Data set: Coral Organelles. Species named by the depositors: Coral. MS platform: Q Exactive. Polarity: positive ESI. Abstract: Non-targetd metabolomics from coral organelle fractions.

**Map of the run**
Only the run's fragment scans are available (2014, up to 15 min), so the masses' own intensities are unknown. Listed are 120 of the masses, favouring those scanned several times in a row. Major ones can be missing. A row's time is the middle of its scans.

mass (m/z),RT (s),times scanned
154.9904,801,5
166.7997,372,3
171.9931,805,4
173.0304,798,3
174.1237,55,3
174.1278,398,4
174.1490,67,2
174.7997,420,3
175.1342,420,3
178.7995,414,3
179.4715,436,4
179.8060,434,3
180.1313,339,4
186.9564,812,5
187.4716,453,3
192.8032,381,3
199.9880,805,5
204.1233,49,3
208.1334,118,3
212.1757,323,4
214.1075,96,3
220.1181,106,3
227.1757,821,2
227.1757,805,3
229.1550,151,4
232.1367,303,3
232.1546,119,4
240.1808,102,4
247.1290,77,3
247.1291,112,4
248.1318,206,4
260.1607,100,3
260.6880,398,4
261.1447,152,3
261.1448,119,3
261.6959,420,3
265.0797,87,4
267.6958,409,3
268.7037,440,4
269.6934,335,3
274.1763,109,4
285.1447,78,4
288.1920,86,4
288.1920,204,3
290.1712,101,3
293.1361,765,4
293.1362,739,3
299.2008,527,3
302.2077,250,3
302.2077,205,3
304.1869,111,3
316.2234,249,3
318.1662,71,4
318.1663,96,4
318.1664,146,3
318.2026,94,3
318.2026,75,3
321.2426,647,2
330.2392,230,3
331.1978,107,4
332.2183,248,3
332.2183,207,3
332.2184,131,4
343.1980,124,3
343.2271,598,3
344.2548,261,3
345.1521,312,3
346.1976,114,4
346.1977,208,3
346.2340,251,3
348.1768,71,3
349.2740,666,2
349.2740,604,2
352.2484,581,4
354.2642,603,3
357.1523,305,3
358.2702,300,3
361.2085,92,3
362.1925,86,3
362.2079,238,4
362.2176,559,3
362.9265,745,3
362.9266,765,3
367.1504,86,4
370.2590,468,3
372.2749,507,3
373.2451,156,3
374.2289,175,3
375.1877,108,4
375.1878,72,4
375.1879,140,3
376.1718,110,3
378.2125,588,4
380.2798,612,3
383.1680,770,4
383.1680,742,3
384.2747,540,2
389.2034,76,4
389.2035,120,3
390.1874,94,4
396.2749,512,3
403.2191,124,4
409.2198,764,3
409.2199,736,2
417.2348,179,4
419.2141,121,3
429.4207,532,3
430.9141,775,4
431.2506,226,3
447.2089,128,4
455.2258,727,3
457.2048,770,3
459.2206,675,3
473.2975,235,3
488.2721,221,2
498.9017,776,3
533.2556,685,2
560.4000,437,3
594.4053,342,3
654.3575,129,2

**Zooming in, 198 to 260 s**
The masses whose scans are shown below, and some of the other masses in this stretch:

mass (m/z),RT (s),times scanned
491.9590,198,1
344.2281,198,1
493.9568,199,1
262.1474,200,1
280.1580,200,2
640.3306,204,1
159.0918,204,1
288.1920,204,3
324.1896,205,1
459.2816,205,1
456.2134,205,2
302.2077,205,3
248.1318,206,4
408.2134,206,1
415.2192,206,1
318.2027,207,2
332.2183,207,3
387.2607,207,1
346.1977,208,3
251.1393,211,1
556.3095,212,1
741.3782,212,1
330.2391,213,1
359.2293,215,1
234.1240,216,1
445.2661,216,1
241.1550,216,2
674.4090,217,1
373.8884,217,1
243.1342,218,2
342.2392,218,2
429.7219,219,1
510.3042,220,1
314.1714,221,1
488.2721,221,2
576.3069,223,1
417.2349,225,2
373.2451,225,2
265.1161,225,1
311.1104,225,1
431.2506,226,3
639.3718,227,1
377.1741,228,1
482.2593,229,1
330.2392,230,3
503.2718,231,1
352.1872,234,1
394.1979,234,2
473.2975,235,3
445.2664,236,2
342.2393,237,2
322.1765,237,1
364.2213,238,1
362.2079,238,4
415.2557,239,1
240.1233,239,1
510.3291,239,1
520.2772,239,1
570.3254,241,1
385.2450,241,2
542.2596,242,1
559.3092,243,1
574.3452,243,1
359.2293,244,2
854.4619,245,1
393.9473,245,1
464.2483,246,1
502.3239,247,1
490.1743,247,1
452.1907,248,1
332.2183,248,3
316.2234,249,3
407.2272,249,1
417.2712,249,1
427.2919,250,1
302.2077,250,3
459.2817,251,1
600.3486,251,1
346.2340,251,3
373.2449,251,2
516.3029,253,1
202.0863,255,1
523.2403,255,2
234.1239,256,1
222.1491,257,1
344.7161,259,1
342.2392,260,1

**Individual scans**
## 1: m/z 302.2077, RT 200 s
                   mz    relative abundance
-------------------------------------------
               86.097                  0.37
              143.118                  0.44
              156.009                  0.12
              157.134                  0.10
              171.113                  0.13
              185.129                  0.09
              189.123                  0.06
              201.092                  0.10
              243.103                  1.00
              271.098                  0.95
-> Composition C14H28N3O4+; not identified further. This scan alone may not settle the call.

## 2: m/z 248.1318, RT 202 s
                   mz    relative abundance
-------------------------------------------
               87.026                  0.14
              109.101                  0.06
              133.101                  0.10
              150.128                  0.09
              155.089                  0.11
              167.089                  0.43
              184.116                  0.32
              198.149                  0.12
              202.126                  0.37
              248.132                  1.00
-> Composition C11H22NO3S+; not identified further. Confidence 0.95. Class: Carboxylic acids and derivatives.
Peak formulas, by exact mass: 248.132 = C11H22NO3S+ precursor | 202.126 = C10H20NOS+ (CH2O2 lost) | 198.149 = C11H20NO2+ (H2OS lost) | 184.116 = C10H18NS+ (CH2O2 + H2O lost) | 167.089 = C10H15S+ | 155.089 = C9H15S+ (C2H7NO3 lost) | 150.128 = C10H16N+ | 133.101 = C10H13+ | 109.101 = C8H13+ | 87.026 = C4H7S+

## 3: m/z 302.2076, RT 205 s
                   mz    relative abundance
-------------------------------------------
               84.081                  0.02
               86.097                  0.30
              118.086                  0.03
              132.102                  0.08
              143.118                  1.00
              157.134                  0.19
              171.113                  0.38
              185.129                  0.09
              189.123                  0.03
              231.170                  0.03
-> Likely formula C14H27N3O4 ([M+H]+, ion C14H28N3O4+). Confidence 1.00.
Candidates for C14H27N3O4 [M+H]+, with the chance of each: Ala-Val-Leu, CC(C)CC(NC(=O)C(NC(=O)C(C)N)C(C)C)C(=O)O 9% | Ala-Val-Ile, CCC(C)C(NC(=O)C(NC(=O)C(C)N)C(C)C)C(=O)O 6% | none of these 85%
Peak formulas, by exact mass: 185.129 = C9H17N2O2+ | 171.113 = C8H15N2O2+ | 157.134 = C8H17N2O+ | 143.118 = C7H15N2O+ | 132.102 = C6H14NO2+ | 86.097 = C5H12N+

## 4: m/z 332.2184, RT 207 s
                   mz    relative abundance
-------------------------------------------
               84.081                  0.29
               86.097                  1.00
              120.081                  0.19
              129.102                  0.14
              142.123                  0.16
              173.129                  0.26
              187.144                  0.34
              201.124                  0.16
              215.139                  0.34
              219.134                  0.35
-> Likely formula C15H29N3O5 ([M+H]+, ion C15H30N3O5+). Confidence 0.94. Class: Polypeptides.
Candidates for C15H29N3O5 [M+H]+, with the chance of each: Ile-Thr-Val, CCC(C)C(N)C(=O)NC(C(=O)NC(C(=O)O)C(C)C)C(C)O 27% | Leu-Thr-Val, CC(C)CC(N)C(=O)NC(C(=O)NC(C(=O)O)C(C)C)C(C)O 18% | none of these 55%
Peak formulas, by exact mass: 219.134 = C9H19N2O4+ | 215.139 = C10H19N2O3+ | 201.124 = C9H17N2O3+ | 187.144 = C9H19N2O2+ | 173.129 = C8H17N2O2+ | 142.123 = C8H16NO+ | 129.102 = C6H13N2O+ | 120.081 = C8H10N+ | 86.097 = C5H12N+ | 84.081 = C5H10N+

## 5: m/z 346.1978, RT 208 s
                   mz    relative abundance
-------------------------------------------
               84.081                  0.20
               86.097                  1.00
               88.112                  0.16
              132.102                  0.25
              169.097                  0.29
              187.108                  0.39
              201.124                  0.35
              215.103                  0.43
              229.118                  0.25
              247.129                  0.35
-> Likely formula C15H27N3O6 ([M+H]+, ion C15H28N3O6+). Confidence 0.96. Class: Polypeptides.
Candidates for C15H27N3O6 [M+H]+, with the chance of each: Val-Asp-Ile, CCC(C)C(NC(=O)C(CC(=O)O)NC(=O)C(N)C(C)C)C(=O)O 6% | Asp-Val-Ile, CCC(C)C(NC(=O)C(NC(=O)C(N)CC(=O)O)C(C)C)C(=O)O 4% | Leu-Asp-Val, CC(C)CC(N)C(=O)NC(CC(=O)O)C(=O)NC(C(=O)O)C(C)C 4% | Val-Asp-Leu, CC(C)CC(NC(=O)C(CC(=O)O)NC(=O)C(N)C(C)C)C(=O)O 3% | Asp-Val-Leu, CC(C)CC(NC(=O)C(NC(=O)C(N)CC(=O)O)C(C)C)C(=O)O 3% | none of these 80%
Peak formulas, by exact mass: 247.129 = C10H19N2O5+ (C5H9NO lost) | 229.118 = C10H17N2O4+ | 215.103 = C9H15N2O4+ | 201.124 = C9H17N2O3+ | 187.108 = C8H15N2O3+ | 169.097 = C8H13N2O2+ | 132.102 = C6H14NO2+ | 88.112 = C5H14N+ | 86.097 = C5H12N+ | 84.081 = C5H10N+

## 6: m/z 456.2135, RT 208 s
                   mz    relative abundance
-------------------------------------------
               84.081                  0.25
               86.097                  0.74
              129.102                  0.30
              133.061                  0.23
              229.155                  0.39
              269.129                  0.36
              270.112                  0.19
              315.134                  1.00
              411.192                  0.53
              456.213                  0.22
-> Likely formula C24H29N3O6 ([M+H]+, ion C24H30N3O6+). Confidence 0.99. Class: Carboxylic acids and derivatives.
Candidates for C24H29N3O6 [M+H]+, with the chance of each: Renieramide, CC(C)CC1NC(=O)C(N)Cc2ccc(O)c(c2)Oc2ccc(cc2)CC(C(=O)O)NC1=O 43% | CCC(C)C1NC(=O)C(N)Cc2ccc(O)c(c2)Oc2ccc(cc2)CC(C(=O)O)NC1=O (in silico) 3% | CC(C)CC1NC(=O)C(N)Cc2ccc(O)c(c2)Oc2cccc(c2)CC(C(=O)O)NC1=O (in silico) 3% | none of these 51%
Peak formulas, by exact mass: 456.213 = C24H30N3O6+ precursor | 411.192 = C23H27N2O5+ (CH3NO lost) | 315.134 = C17H19N2O4+ | 270.112 = C16H16NO3+ | 269.129 = C16H17N2O2+ | 229.155 = C11H21N2O3+ | 133.061 = C4H9N2O3+ | 129.102 = C6H13N2O+ | 86.097 = C5H12N+ | 84.081 = C5H10N+

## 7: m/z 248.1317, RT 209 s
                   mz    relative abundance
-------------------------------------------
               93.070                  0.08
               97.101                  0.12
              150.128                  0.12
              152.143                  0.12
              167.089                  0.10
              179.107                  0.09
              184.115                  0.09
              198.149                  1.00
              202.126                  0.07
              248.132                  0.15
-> Ion formula probably C11H22NO3S+. Confidence 0.71.
Peak formulas, by exact mass: 248.132 = C11H22NO3S+ precursor | 202.126 = C10H20NOS+ (CH2O2 lost) | 198.149 = C11H20NO2+ (H2OS lost) | 184.115 = C10H18NS+ (CH2O2 + H2O lost) | 179.107 = C11H15O2+ | 167.089 = C10H15S+ | 152.143 = C10H18N+ (CH4O3S lost) | 150.128 = C10H16N+ | 97.101 = C7H13+ | 93.070 = C7H9+

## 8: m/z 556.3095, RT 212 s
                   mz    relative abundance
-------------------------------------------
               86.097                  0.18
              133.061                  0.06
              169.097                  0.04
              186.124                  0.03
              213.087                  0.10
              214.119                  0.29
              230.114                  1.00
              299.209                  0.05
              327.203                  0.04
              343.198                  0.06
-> Likely formula C24H41N7O8 ([M+H]+, ion C24H42N7O8+). Confidence 0.90. Class: Polypeptides.
Peak formulas, by exact mass: 343.198 = C15H27N4O5+ | 327.203 = C15H27N4O4+ | 299.209 = C14H27N4O3+ | 230.114 = C9H16N3O4+ | 214.119 = C9H16N3O3+ | 213.087 = C9H13N2O4+ | 133.061 = C4H9N2O3+ | 86.097 = C5H12N+

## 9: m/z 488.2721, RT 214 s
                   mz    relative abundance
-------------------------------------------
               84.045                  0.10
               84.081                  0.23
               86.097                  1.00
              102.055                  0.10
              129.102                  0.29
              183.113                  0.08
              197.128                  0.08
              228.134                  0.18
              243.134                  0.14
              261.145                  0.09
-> Likely formula C21H37N5O8 ([M+H]+, ion C21H38N5O8+). Confidence 0.78.
Peak formulas, by exact mass: 261.145 = C11H21N2O5+ | 243.134 = C11H19N2O4+ | 228.134 = C10H18N3O3+ | 197.128 = C10H17N2O2+ | 183.113 = C9H15N2O2+ | 129.102 = C6H13N2O+ | 102.055 = C4H8NO2+ | 86.097 = C5H12N+ | 84.081 = C5H10N+ | 84.045 = C4H6NO+

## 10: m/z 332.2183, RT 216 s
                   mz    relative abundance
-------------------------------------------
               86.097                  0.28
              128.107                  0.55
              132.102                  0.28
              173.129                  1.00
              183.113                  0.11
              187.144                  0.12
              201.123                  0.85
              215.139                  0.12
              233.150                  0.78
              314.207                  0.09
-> Likely formula C15H29N3O5 ([M+H]+, ion C15H30N3O5+). Confidence 1.00. Class: Polypeptides.
Candidates for C15H29N3O5 [M+H]+, with the chance of each: Val-Thr-Ile, CCC(C)C(NC(=O)C(NC(=O)C(N)C(C)C)C(C)O)C(=O)O 8% | Val-Thr-Leu, CC(C)CC(NC(=O)C(NC(=O)C(N)C(C)C)C(C)O)C(=O)O 6% | none of these 86%
Peak formulas, by exact mass: 314.207 = C15H28N3O4+ (H2O lost) | 233.150 = C10H21N2O4+ (C5H9NO lost) | 215.139 = C10H19N2O3+ | 201.123 = C9H17N2O3+ | 187.144 = C9H19N2O2+ | 183.113 = C9H15N2O2+ | 173.129 = C8H17N2O2+ | 132.102 = C6H14NO2+ | 128.107 = C7H14NO+ | 86.097 = C5H12N+

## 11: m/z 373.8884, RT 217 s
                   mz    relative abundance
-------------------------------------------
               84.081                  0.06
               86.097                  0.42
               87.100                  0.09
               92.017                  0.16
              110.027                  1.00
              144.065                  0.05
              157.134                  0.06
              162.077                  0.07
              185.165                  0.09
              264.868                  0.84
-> By mass alone: 162.077 C6H12NO4+, 144.065 C6H10NO3+, 86.097 C5H12N+, 84.081 C5H10N+. Often a marker: 86.097 (leucine or isoleucine immonium); isomers are possible. Formula: undetermined. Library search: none.

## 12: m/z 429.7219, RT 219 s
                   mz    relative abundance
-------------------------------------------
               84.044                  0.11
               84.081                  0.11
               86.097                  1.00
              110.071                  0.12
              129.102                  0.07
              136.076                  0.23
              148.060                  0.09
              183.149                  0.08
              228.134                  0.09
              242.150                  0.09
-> By mass alone: 148.060 C5H10NO4+, 136.076 C8H10NO+, 129.102 C6H13N2O+, 110.071 C5H8N3+, 86.097 C5H12N+, 84.081 C5H10N+, 84.044 C4H6NO+. Often a marker: 136.076 (tyrosine immonium), 86.097 (leucine or isoleucine immonium); isomers are possible. Formula: undetermined. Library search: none.

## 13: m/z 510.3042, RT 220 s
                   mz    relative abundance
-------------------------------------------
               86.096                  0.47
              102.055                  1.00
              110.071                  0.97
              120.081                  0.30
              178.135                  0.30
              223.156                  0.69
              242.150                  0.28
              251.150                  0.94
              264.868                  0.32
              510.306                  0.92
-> Likely formula C23H39N7O6 ([M+H]+, ion C23H40N7O6+). Confidence 0.71.
Peak formulas, by exact mass: 510.306 = C23H40N7O6+ precursor | 251.150 = C12H19N4O2+ | 242.150 = C11H20N3O3+ | 223.156 = C11H19N4O+ | 178.135 = C10H16N3+ | 120.081 = C8H10N+ | 110.071 = C5H8N3+ | 102.055 = C4H8NO2+ | 86.096 = C5H12N+

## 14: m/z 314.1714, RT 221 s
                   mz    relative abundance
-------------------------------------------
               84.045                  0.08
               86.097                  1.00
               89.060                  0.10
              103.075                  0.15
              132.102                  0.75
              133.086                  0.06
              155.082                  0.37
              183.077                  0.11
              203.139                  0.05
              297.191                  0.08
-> Likely formula C14H23N3O5 ([M+H]+, ion C14H24N3O5+). Confidence 0.84.
Candidates for C14H23N3O5 [M+H]+, with the chance of each: CCC(C)C(NC(=O)C(C)NC(=O)C1CCC(=O)N1)C(=O)O (in silico) 8% | CC(C)CC(NC(=O)C(C)NC(=O)C1CCC(=O)N1)C(=O)O (in silico) 3% | none of these 89%
Peak formulas, by exact mass: 203.139 = C9H19N2O3+ | 183.077 = C8H11N2O3+ | 155.082 = C7H11N2O2+ | 133.086 = C6H13O3+ | 132.102 = C6H14NO2+ | 103.075 = C5H11O2+ | 89.060 = C4H9O2+ | 86.097 = C5H12N+ | 84.045 = C4H6NO+

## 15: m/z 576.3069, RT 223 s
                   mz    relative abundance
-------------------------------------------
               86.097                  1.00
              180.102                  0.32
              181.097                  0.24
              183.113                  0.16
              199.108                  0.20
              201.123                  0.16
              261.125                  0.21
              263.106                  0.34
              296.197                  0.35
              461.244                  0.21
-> Ranked ion formulas (unconfirmed): C33H42N3O6+ 0.63. The first would be C33H41N3O6 as [M+H]+. Under C33H42N3O6+: peaks explained: 461.244 C28H33N2O4+, 296.197 C15H26N3O3+, 263.106 C18H15O2+, 201.123 C9H17N2O3+, 199.108 C9H15N2O3+, 183.113 C9H15N2O2+, 181.097 C9H13N2O2+, 180.102 C10H14NO2+, 86.097 C5H12N+. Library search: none.

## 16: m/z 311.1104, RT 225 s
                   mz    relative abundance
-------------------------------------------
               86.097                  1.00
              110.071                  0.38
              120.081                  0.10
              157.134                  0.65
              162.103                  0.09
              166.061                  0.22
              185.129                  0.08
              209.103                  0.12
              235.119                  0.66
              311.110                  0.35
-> By mass alone: 162.103 C9H12N3+, 157.134 C8H17N2O+, 120.081 C8H10N+, 110.071 C5H8N3+, 86.097 C5H12N+. Often a marker: 110.071 (histidine immonium), 86.097 (leucine or isoleucine immonium); isomers are possible. Formula: undetermined. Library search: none.

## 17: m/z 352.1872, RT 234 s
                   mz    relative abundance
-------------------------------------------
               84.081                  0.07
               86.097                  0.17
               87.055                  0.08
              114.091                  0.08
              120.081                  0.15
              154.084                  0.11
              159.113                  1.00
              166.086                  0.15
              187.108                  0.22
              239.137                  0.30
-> Likely formula C17H25N3O5 ([M+H]+, ion C17H26N3O5+). Confidence 0.99. Class: Polypeptides.
Candidates for C17H25N3O5 [M+H]+, with the chance of each: Ser-Val-Phe, CC(C)C(NC(=O)C(N)CO)C(=O)NC(Cc1ccccc1)C(=O)O 24% | Val-Ser-Phe, CC(C)C(N)C(=O)NC(CO)C(=O)NC(Cc1ccccc1)C(=O)O 4% | none of these 72%
Peak formulas, by exact mass: 187.108 = C8H15N2O3+ | 166.086 = C9H12NO2+ | 159.113 = C7H15N2O2+ | 120.081 = C8H10N+ | 114.091 = C6H12NO+ | 87.055 = C3H7N2O+ | 86.097 = C5H12N+ | 84.081 = C5H10N+

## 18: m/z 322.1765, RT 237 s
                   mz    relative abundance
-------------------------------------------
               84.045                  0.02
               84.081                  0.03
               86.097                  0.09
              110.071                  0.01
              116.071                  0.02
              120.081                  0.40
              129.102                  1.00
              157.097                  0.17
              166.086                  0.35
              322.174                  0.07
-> Likely formula C16H23N3O4 ([M+H]+, ion C16H24N3O4+). Confidence 1.00.
Peak formulas, by exact mass: 322.174 = C16H24N3O4+ precursor | 166.086 = C9H12NO2+ | 157.097 = C7H13N2O2+ | 129.102 = C6H13N2O+ | 120.081 = C8H10N+ | 86.097 = C5H12N+

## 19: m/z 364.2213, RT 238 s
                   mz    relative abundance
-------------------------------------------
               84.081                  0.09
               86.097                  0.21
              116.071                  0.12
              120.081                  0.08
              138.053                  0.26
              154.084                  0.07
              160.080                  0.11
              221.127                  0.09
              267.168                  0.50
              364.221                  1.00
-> Likely formula C17H31N3O4 ([M+Na]+, ion C17H31N3NaO4+). Confidence 0.97.
Peak formulas, by exact mass: 364.221 = C17H31N3NaO4+ precursor | 267.168 = C12H24N2NaO3+ (C5H7NO lost) | 154.084 = C6H13NNaO2+ | 138.053 = C5H9NNaO2+ | 120.081 = C8H10N+ | 116.071 = C5H10NO2+ | 86.097 = C5H12N+ | 84.081 = C5H10N+

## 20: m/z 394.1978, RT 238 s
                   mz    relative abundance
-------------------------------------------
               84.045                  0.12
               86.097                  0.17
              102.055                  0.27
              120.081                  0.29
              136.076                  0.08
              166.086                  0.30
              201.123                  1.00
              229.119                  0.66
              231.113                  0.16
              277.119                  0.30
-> [M+H]+ of C19H27N3O6: Glu-Val-Phe, CC(C)C(NC(=O)C(N)CCC(=O)O)C(=O)NC(Cc1ccccc1)C(=O)O, or an isomer much like it. Confidence 0.94.
Candidates for C19H27N3O6 [M+H]+, with the chance of each: Glu-Val-Phe, CC(C)C(NC(=O)C(N)CCC(=O)O)C(=O)NC(Cc1ccccc1)C(=O)O 7% | Val-Glu-Phe, CC(C)C(N)C(=O)NC(CCC(=O)O)C(=O)NC(Cc1ccccc1)C(=O)O 3% | none of these 90%
Peak formulas, by exact mass: 277.119 = C14H17N2O4+ | 231.113 = C13H15N2O2+ | 229.119 = C10H17N2O4+ | 201.123 = C9H17N2O3+ | 166.086 = C9H12NO2+ | 136.076 = C8H10NO+ | 120.081 = C8H10N+ | 102.055 = C4H8NO2+ | 86.097 = C5H12N+ | 84.045 = C4H6NO+

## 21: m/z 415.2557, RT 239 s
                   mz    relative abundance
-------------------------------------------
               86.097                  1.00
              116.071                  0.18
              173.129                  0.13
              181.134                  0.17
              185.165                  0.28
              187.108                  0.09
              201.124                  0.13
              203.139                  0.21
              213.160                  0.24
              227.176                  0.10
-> Likely formula C19H34N4O6 ([M+H]+, ion C19H35N4O6+). Confidence 0.95.
Peak formulas, by exact mass: 227.176 = C12H23N2O2+ | 213.160 = C11H21N2O2+ | 203.139 = C9H19N2O3+ | 201.124 = C9H17N2O3+ | 187.108 = C8H15N2O3+ | 185.165 = C10H21N2O+ | 181.134 = C10H17N2O+ | 173.129 = C8H17N2O2+ | 116.071 = C5H10NO2+ | 86.097 = C5H12N+

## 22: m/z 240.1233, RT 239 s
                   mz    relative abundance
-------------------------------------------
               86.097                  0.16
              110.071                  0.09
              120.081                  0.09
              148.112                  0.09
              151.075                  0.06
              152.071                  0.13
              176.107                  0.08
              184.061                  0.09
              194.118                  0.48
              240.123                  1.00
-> Likely formula C12H17NO4 ([M+H]+, ion C12H18NO4+). Confidence 0.90. Class: Carboxylic acids and derivatives.
Peak formulas, by exact mass: 240.123 = C12H18NO4+ precursor | 194.118 = C11H16NO2+ (CH2O2 lost) | 184.061 = C8H10NO4+ (C4H8 lost) | 176.107 = C11H14NO+ (CH2O2 + H2O lost) | 152.071 = C8H10NO2+ (C4H8O2 lost) | 151.075 = C9H11O2+ (C3H7NO2 lost) | 148.112 = C10H14N+ (C2H4O4 lost) | 120.081 = C8H10N+ | 86.097 = C5H12N+

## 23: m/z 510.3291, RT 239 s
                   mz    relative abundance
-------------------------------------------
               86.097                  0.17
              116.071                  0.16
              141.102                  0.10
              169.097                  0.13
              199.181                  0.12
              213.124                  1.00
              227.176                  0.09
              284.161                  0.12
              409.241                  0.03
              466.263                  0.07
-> Likely formula C25H43N5O6 ([M+H]+, ion C25H44N5O6+). Confidence 0.98. Class: Polypeptides.
Peak formulas, by exact mass: 284.161 = C13H22N3O4+ | 227.176 = C12H23N2O2+ | 213.124 = C10H17N2O3+ | 199.181 = C11H23N2O+ | 169.097 = C8H13N2O2+ | 141.102 = C7H13N2O+ | 116.071 = C5H10NO2+ | 86.097 = C5H12N+

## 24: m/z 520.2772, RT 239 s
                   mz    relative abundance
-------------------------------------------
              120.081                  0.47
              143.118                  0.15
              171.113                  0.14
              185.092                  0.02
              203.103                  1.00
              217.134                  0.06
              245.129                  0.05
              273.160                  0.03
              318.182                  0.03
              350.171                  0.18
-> Likely formula C25H37N5O7 ([M+H]+, ion C25H38N5O7+). Confidence 1.00. Class: Polypeptides.
Peak formulas, by exact mass: 350.171 = C17H24N3O5+ | 245.129 = C14H17N2O2+ | 217.134 = C13H17N2O+ | 203.103 = C8H15N2O4+ | 171.113 = C8H15N2O2+ | 143.118 = C7H15N2O+ | 120.081 = C8H10N+

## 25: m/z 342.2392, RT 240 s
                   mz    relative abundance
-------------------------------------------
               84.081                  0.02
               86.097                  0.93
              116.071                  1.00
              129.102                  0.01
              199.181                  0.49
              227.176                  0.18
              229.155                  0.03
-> Appears at about the same time as scan 19, and together they fit one molecule, C17H31N3O4, as [M+Na]+ there and [M+H]+ here. Tentatively Ile-Ile-Pro, CCC(C)C(N)C(=O)NC(C(=O)N1CCCC1C(=O)O)C(C)CC or a related isomer (C17H31N3O4, [M+H]+). Confidence 0.53. Class: Carboxylic acids and derivatives.
Candidates for C17H31N3O4 [M+H]+, with the chance of each: Ile-Ile-Pro, CCC(C)C(N)C(=O)NC(C(=O)N1CCCC1C(=O)O)C(C)CC 25% | Ile-Leu-Pro, CCC(C)C(N)C(=O)NC(CC(C)C)C(=O)N1CCCC1C(=O)O 8% | Leu-Ile-Pro, CCC(C)C(NC(=O)C(N)CC(C)C)C(=O)N1CCCC1C(=O)O 5% | Leu-Leu-Pro, CC(C)CC(N)C(=O)NC(CC(C)C)C(=O)N1CCCC1C(=O)O 5% | none of these 57%
Peak formulas, by exact mass: 227.176 = C12H23N2O2+ | 199.181 = C11H23N2O+ | 116.071 = C5H10NO2+ | 86.097 = C5H12N+

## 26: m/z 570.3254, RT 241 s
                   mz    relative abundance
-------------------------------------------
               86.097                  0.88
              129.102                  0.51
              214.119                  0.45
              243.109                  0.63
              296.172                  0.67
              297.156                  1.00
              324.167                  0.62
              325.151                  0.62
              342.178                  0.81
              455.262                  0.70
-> Likely formula C25H43N7O8 ([M+H]+, ion C25H44N7O8+). Confidence 0.99. Class: Polypeptides.
Peak formulas, by exact mass: 455.262 = C20H35N6O6+ | 342.178 = C14H24N5O5+ | 325.151 = C14H21N4O5+ | 324.167 = C14H22N5O4+ | 297.156 = C13H21N4O4+ | 296.172 = C13H22N5O3+ | 243.109 = C9H15N4O4+ | 214.119 = C9H16N3O3+ | 129.102 = C6H13N2O+ | 86.097 = C5H12N+

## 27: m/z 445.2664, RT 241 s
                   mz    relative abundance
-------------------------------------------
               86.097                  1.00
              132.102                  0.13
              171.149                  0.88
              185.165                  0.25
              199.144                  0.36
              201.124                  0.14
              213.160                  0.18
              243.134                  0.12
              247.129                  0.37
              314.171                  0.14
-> Likely formula C20H36N4O7 ([M+H]+, ion C20H37N4O7+). Confidence 0.97.
Peak formulas, by exact mass: 314.171 = C14H24N3O5+ | 247.129 = C10H19N2O5+ | 243.134 = C11H19N2O4+ | 213.160 = C11H21N2O2+ | 201.124 = C9H17N2O3+ | 199.144 = C10H19N2O2+ | 185.165 = C10H21N2O+ | 171.149 = C9H19N2O+ | 132.102 = C6H14NO2+ | 86.097 = C5H12N+

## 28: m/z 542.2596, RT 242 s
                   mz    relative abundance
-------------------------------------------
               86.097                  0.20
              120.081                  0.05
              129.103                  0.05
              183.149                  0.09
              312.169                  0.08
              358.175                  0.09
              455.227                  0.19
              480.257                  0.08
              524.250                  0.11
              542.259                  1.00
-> Elutes with scan 24, and together they fit one molecule, C25H37N5O7, as [M+H]+ there and [M+Na]+ here. That would make the ion C25H37N5NaO7+.
Peak formulas, by exact mass: 542.259 = C25H37N5NaO7+ precursor | 524.250 = C25H35N5NaO6+ (H2O lost) | 480.257 = C24H35N5NaO4+ (CH2O3 lost) | 455.227 = C22H32N4NaO5+ (C3H5NO2 lost) | 358.175 = C17H25N3NaO4+ | 312.169 = C16H23N3NaO2+ | 183.149 = C10H19N2O+ | 129.103 = C6H13N2O+ | 120.081 = C8H10N+ | 86.097 = C5H12N+

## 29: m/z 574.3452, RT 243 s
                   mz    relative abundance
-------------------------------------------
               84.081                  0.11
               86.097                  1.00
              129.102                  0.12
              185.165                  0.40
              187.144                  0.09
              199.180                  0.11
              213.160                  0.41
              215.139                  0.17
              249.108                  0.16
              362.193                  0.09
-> Likely formula C26H47N5O9 ([M+H]+, ion C26H48N5O9+). Confidence 0.99.
Peak formulas, by exact mass: 362.193 = C15H28N3O7+ | 249.108 = C9H17N2O6+ | 215.139 = C10H19N2O3+ | 213.160 = C11H21N2O2+ | 199.180 = C11H23N2O+ | 187.144 = C9H19N2O2+ | 185.165 = C10H21N2O+ | 129.102 = C6H13N2O+ | 86.097 = C5H12N+ | 84.081 = C5H10N+

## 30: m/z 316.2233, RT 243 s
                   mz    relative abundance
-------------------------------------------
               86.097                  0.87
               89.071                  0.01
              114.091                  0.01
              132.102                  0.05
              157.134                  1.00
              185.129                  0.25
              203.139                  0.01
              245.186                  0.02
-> Likely formula C15H29N3O4 ([M+H]+, ion C15H30N3O4+). Confidence 1.00.
Candidates for C15H29N3O4 [M+H]+, with the chance of each: Ala-Ile-Ile, CCC(C)C(NC(=O)C(NC(=O)C(C)N)C(C)CC)C(=O)O 8% | Ala-Ile-Leu, CCC(C)C(NC(=O)C(C)N)C(=O)NC(CC(C)C)C(=O)O 6% | Ala-Leu-Ile, CCC(C)C(NC(=O)C(CC(C)C)NC(=O)C(C)N)C(=O)O 5% | Ala-Leu-Leu, CC(C)CC(NC(=O)C(CC(C)C)NC(=O)C(C)N)C(=O)O 3% | none of these 78%
Peak formulas, by exact mass: 185.129 = C9H17N2O2+ | 157.134 = C8H17N2O+ | 132.102 = C6H14NO2+ | 86.097 = C5H12N+

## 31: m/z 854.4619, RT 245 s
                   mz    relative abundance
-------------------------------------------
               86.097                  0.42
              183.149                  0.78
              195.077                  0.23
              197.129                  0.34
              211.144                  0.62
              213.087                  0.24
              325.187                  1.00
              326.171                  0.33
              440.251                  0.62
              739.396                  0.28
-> Ion formula probably C38H64N9O13+. Confidence 0.60.
Peak formulas, by exact mass: 326.171 = C15H24N3O5+ | 325.187 = C15H25N4O4+ | 213.087 = C9H13N2O4+ | 211.144 = C11H19N2O2+ | 197.129 = C10H17N2O2+ | 195.077 = C9H11N2O3+ | 183.149 = C10H19N2O+ | 86.097 = C5H12N+

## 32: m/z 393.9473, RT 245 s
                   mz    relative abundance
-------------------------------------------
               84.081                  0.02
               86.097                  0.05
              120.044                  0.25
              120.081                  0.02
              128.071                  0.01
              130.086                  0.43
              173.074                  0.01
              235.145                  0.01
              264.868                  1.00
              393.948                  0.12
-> By mass alone: 130.086 C6H12NO2+, 86.097 C5H12N+. Formula: undetermined. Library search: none.

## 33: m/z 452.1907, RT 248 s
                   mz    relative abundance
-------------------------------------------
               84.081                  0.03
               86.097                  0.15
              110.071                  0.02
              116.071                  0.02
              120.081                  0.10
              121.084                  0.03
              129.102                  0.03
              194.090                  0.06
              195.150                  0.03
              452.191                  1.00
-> By mass alone: 129.102 C6H13N2O+, 120.081 C8H10N+, 116.071 C5H10NO2+, 110.071 C5H8N3+, 86.097 C5H12N+, 84.081 C5H10N+. Often a marker: 120.081 (phenylalanine immonium), 86.097 (leucine or isoleucine immonium), 84.081 (lysine or pipecolate immonium); isomers are possible. Formula: undetermined. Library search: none.

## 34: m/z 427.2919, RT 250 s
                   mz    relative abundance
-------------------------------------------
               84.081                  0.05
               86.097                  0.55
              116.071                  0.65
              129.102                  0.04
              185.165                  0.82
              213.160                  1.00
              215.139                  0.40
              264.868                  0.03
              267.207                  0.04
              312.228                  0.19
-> Likely formula C21H38N4O5 ([M+H]+, ion C21H39N4O5+). Confidence 0.94.
Candidates for C21H38N4O5 [M+H]+, with the chance of each: CC(C)CC(N)C(=O)NC(C(=O)NC(C(=O)N1CCCC1C(=O)O)C(C)C)C(C)C (in silico) 5% | CCC(C)C(N)C(=O)NC(C(=O)NC(C(=O)N1CCCC1C(=O)O)C(C)C)C(C)C (in silico) 5% | none of these 90%
Peak formulas, by exact mass: 312.228 = C16H30N3O3+ | 267.207 = C15H27N2O2+ | 215.139 = C10H19N2O3+ | 213.160 = C11H21N2O2+ | 185.165 = C10H21N2O+ | 129.102 = C6H13N2O+ | 116.071 = C5H10NO2+ | 86.097 = C5H12N+ | 84.081 = C5H10N+

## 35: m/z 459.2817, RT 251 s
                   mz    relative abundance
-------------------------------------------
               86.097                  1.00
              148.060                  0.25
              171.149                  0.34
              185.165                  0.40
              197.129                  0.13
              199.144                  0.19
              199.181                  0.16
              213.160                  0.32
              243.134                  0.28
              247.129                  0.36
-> Likely formula C21H38N4O7 ([M+H]+, ion C21H39N4O7+). Confidence 0.95. Class: Polypeptides.
Peak formulas, by exact mass: 247.129 = C10H19N2O5+ | 243.134 = C11H19N2O4+ | 213.160 = C11H21N2O2+ | 199.181 = C11H23N2O+ | 199.144 = C10H19N2O2+ | 197.129 = C10H17N2O2+ | 185.165 = C10H21N2O+ | 171.149 = C9H19N2O+ | 148.060 = C5H10NO4+ | 86.097 = C5H12N+

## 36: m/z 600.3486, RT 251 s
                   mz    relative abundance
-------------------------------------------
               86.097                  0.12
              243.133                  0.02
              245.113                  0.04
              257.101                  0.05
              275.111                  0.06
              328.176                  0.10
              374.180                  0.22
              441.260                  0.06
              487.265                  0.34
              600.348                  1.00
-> Likely formula C28H47N7O6 ([M+Na]+, ion C28H47N7NaO6+). Confidence 0.97. Class: Polypeptides.
Peak formulas, by exact mass: 600.348 = C28H47N7NaO6+ precursor | 487.265 = C22H36N6NaO5+ | 374.180 = C16H25N5NaO4+ | 275.111 = C11H16N4NaO3+ | 245.113 = C10H17N2O5+ | 243.133 = C10H16N6Na+ | 86.097 = C5H12N+

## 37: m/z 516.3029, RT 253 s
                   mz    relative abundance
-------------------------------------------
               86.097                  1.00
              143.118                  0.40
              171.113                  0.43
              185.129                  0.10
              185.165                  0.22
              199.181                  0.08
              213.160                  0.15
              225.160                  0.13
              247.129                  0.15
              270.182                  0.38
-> Likely formula C23H41N5O8 ([M+H]+, ion C23H42N5O8+). Confidence 0.90.
Peak formulas, by exact mass: 270.182 = C13H24N3O3+ | 247.129 = C10H19N2O5+ | 225.160 = C12H21N2O2+ | 213.160 = C11H21N2O2+ | 199.181 = C11H23N2O+ | 185.165 = C10H21N2O+ | 185.129 = C9H17N2O2+ | 171.113 = C8H15N2O2+ | 143.118 = C7H15N2O+ | 86.097 = C5H12N+

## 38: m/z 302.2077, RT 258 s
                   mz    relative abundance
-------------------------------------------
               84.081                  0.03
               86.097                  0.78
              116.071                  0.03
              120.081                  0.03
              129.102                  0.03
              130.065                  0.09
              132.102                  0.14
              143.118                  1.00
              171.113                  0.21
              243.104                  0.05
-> Likely formula C14H27N3O4 ([M+H]+, ion C14H28N3O4+). Confidence 0.97.
Candidates for C14H27N3O4 [M+H]+, with the chance of each: Gly-Ile-Ile, CCC(C)C(NC(=O)C(NC(=O)CN)C(C)CC)C(=O)O 17% | Gly-Leu-Ile, CCC(C)C(NC(=O)C(CC(C)C)NC(=O)CN)C(=O)O 5% | Gly-Ile-Leu, CCC(C)C(NC(=O)CN)C(=O)NC(CC(C)C)C(=O)O 4% | none of these 74%
Peak formulas, by exact mass: 171.113 = C8H15N2O2+ | 143.118 = C7H15N2O+ | 132.102 = C6H14NO2+ | 130.065 = C9H8N+ | 86.097 = C5H12N+

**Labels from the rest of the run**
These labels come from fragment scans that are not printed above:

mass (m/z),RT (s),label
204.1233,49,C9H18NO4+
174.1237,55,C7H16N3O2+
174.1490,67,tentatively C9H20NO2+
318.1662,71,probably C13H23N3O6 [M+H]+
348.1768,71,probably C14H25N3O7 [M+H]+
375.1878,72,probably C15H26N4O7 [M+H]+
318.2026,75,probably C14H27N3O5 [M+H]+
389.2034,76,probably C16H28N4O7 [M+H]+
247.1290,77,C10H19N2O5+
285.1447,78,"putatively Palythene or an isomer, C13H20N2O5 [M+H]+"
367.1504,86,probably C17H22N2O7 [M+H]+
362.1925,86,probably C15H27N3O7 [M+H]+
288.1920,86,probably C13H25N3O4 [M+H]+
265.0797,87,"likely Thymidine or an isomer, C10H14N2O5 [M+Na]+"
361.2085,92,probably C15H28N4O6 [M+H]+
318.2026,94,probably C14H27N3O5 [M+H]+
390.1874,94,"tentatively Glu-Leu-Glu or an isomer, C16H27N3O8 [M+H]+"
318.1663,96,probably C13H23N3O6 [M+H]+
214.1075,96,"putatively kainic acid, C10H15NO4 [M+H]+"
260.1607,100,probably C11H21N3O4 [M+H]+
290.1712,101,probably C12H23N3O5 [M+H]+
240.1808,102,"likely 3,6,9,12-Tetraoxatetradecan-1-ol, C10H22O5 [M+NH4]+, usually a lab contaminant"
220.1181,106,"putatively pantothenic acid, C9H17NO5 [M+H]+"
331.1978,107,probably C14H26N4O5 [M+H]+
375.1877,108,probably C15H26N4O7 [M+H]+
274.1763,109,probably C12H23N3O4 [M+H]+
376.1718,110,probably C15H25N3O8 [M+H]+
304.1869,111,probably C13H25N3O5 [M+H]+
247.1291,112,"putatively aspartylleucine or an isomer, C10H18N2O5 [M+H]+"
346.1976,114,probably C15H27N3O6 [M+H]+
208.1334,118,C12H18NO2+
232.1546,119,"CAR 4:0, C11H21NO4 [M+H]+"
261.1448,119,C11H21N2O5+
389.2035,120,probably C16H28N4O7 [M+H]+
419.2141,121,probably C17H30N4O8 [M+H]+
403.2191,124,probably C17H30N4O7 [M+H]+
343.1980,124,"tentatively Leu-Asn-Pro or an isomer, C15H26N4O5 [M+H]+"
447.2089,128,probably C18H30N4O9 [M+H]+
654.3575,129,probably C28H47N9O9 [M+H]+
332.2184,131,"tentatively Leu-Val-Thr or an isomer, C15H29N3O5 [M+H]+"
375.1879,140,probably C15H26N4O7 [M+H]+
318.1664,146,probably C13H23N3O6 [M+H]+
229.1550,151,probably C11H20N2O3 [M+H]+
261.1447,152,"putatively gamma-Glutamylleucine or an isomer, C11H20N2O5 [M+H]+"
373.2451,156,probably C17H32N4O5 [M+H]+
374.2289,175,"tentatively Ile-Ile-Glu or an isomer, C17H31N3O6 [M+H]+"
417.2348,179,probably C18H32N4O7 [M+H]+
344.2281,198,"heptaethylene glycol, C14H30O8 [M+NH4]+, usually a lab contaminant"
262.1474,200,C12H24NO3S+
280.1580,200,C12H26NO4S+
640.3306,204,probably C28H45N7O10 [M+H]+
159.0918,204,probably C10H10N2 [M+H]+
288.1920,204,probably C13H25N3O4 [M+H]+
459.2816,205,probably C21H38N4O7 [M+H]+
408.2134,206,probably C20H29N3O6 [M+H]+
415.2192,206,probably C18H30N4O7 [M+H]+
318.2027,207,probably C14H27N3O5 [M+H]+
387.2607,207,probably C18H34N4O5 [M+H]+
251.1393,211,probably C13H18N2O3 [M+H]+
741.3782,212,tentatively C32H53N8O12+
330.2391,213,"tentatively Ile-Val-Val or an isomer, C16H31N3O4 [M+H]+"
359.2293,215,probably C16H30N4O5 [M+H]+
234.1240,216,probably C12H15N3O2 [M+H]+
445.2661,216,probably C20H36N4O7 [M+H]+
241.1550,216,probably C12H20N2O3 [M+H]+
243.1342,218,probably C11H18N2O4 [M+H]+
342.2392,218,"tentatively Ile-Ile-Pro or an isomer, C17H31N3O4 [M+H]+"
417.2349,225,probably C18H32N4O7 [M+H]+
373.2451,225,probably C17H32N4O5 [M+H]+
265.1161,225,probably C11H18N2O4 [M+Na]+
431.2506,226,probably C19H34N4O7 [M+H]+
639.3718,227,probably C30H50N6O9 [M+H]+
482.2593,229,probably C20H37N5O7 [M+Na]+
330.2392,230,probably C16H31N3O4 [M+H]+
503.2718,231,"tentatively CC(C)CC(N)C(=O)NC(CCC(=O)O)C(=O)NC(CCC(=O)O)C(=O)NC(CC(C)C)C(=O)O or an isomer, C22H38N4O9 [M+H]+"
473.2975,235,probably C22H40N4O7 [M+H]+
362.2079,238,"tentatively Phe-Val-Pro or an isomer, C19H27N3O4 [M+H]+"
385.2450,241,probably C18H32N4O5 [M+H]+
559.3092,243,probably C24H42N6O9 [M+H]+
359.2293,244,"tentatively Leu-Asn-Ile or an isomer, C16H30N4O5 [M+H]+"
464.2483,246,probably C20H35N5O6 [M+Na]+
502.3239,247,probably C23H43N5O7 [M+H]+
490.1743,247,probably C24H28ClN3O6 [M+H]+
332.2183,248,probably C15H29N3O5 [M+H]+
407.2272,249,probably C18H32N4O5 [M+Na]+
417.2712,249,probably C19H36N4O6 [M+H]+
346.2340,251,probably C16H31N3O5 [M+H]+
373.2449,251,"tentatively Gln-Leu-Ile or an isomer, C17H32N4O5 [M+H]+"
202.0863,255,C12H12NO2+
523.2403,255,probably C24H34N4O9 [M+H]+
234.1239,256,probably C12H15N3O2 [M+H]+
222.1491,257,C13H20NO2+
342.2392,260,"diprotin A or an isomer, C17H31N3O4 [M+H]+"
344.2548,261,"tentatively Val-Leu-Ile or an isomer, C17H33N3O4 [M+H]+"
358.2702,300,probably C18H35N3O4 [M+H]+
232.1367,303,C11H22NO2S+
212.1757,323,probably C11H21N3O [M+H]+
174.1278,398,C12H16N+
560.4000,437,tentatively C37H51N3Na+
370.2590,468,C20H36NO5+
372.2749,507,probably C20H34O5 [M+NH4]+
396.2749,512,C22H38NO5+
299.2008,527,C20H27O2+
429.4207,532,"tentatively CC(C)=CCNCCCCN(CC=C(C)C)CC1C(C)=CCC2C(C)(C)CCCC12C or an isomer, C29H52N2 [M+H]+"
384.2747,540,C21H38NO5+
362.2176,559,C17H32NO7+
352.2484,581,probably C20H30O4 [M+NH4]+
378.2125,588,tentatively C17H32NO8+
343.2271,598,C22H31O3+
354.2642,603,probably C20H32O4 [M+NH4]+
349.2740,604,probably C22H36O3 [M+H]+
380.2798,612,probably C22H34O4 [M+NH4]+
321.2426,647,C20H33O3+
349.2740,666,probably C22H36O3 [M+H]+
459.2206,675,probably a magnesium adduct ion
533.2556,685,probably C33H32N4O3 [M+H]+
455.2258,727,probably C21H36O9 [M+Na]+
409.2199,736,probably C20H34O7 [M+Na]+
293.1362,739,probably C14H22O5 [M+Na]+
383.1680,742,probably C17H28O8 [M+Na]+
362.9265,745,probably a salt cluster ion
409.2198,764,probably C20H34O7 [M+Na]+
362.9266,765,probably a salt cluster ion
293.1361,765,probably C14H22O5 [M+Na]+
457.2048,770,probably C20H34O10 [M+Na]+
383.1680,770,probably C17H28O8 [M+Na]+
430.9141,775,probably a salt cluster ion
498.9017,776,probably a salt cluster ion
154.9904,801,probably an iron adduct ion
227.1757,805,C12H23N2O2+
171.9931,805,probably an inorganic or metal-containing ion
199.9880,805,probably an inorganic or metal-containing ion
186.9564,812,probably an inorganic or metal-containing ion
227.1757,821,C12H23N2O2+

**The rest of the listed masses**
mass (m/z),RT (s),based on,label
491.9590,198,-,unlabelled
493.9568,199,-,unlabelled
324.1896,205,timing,probably [M+Na]+ of the molecule that gives 302.2077 (C14H27N3O4)
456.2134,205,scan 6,probably C24H29N3O6 [M+H]+
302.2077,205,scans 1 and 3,probably C14H27N3O4 [M+H]+
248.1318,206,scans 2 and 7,C11H22NO3S+
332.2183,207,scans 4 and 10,probably C15H29N3O5 [M+H]+
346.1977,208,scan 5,probably C15H27N3O6 [M+H]+
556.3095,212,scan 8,probably C24H41N7O8 [M+H]+
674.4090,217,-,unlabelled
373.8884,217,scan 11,unlabelled
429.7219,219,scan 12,unlabelled
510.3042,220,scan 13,probably C23H39N7O6 [M+H]+
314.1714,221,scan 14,probably C14H23N3O5 [M+H]+
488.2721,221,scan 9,probably C21H37N5O8 [M+H]+
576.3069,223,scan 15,unlabelled
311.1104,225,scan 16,unlabelled
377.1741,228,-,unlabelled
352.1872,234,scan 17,probably C17H25N3O5 [M+H]+
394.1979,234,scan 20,"Glu-Val-Phe or an isomer, C19H27N3O6 [M+H]+"
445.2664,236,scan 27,probably C20H36N4O7 [M+H]+
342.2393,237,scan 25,"tentatively Ile-Ile-Pro or an isomer, C17H31N3O4 [M+H]+"
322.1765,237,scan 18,probably C16H23N3O4 [M+H]+
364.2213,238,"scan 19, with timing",probably [M+Na]+ of the molecule that gives 342.2393 (tentatively Ile-Ile-Pro or an isomer)
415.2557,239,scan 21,probably C19H34N4O6 [M+H]+
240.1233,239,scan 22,probably C12H17NO4 [M+H]+
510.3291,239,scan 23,probably C25H43N5O6 [M+H]+
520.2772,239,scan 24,probably C25H37N5O7 [M+H]+
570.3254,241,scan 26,probably C25H43N7O8 [M+H]+
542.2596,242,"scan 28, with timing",probably [M+Na]+ of the molecule that gives 520.2772 (C25H37N5O7)
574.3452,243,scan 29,probably C26H47N5O9 [M+H]+
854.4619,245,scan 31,tentatively C38H64N9O13+
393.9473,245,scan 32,unlabelled
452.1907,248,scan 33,unlabelled
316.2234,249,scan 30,probably C15H29N3O4 [M+H]+
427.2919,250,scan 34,probably C21H38N4O5 [M+H]+
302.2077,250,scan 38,probably C14H27N3O4 [M+H]+
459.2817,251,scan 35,probably C21H38N4O7 [M+H]+
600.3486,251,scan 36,probably C28H47N7O6 [M+Na]+
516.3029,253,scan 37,probably C23H41N5O8 [M+H]+
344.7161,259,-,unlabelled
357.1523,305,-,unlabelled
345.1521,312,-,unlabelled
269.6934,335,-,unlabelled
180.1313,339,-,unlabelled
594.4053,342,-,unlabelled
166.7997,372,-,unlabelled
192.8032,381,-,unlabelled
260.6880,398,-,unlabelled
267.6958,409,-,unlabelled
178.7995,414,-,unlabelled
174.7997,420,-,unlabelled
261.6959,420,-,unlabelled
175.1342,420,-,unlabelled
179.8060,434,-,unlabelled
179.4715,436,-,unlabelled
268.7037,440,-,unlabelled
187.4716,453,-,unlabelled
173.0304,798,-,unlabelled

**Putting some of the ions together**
- At 205 s, 2 masses probably come from one molecule, C14H27N3O4: 302.2077 [M+H]+ and 324.1896 [M+Na]+.
- At 237 s, 2 masses probably come from one molecule, tentatively Ile-Ile-Pro or an isomer (C17H31N3O4): 342.2393 [M+H]+ and 364.2213 [M+Na]+.
- At 239 s, 2 masses probably come from one molecule, C25H37N5O7: 520.2772 [M+H]+ and 542.2596 [M+Na]+.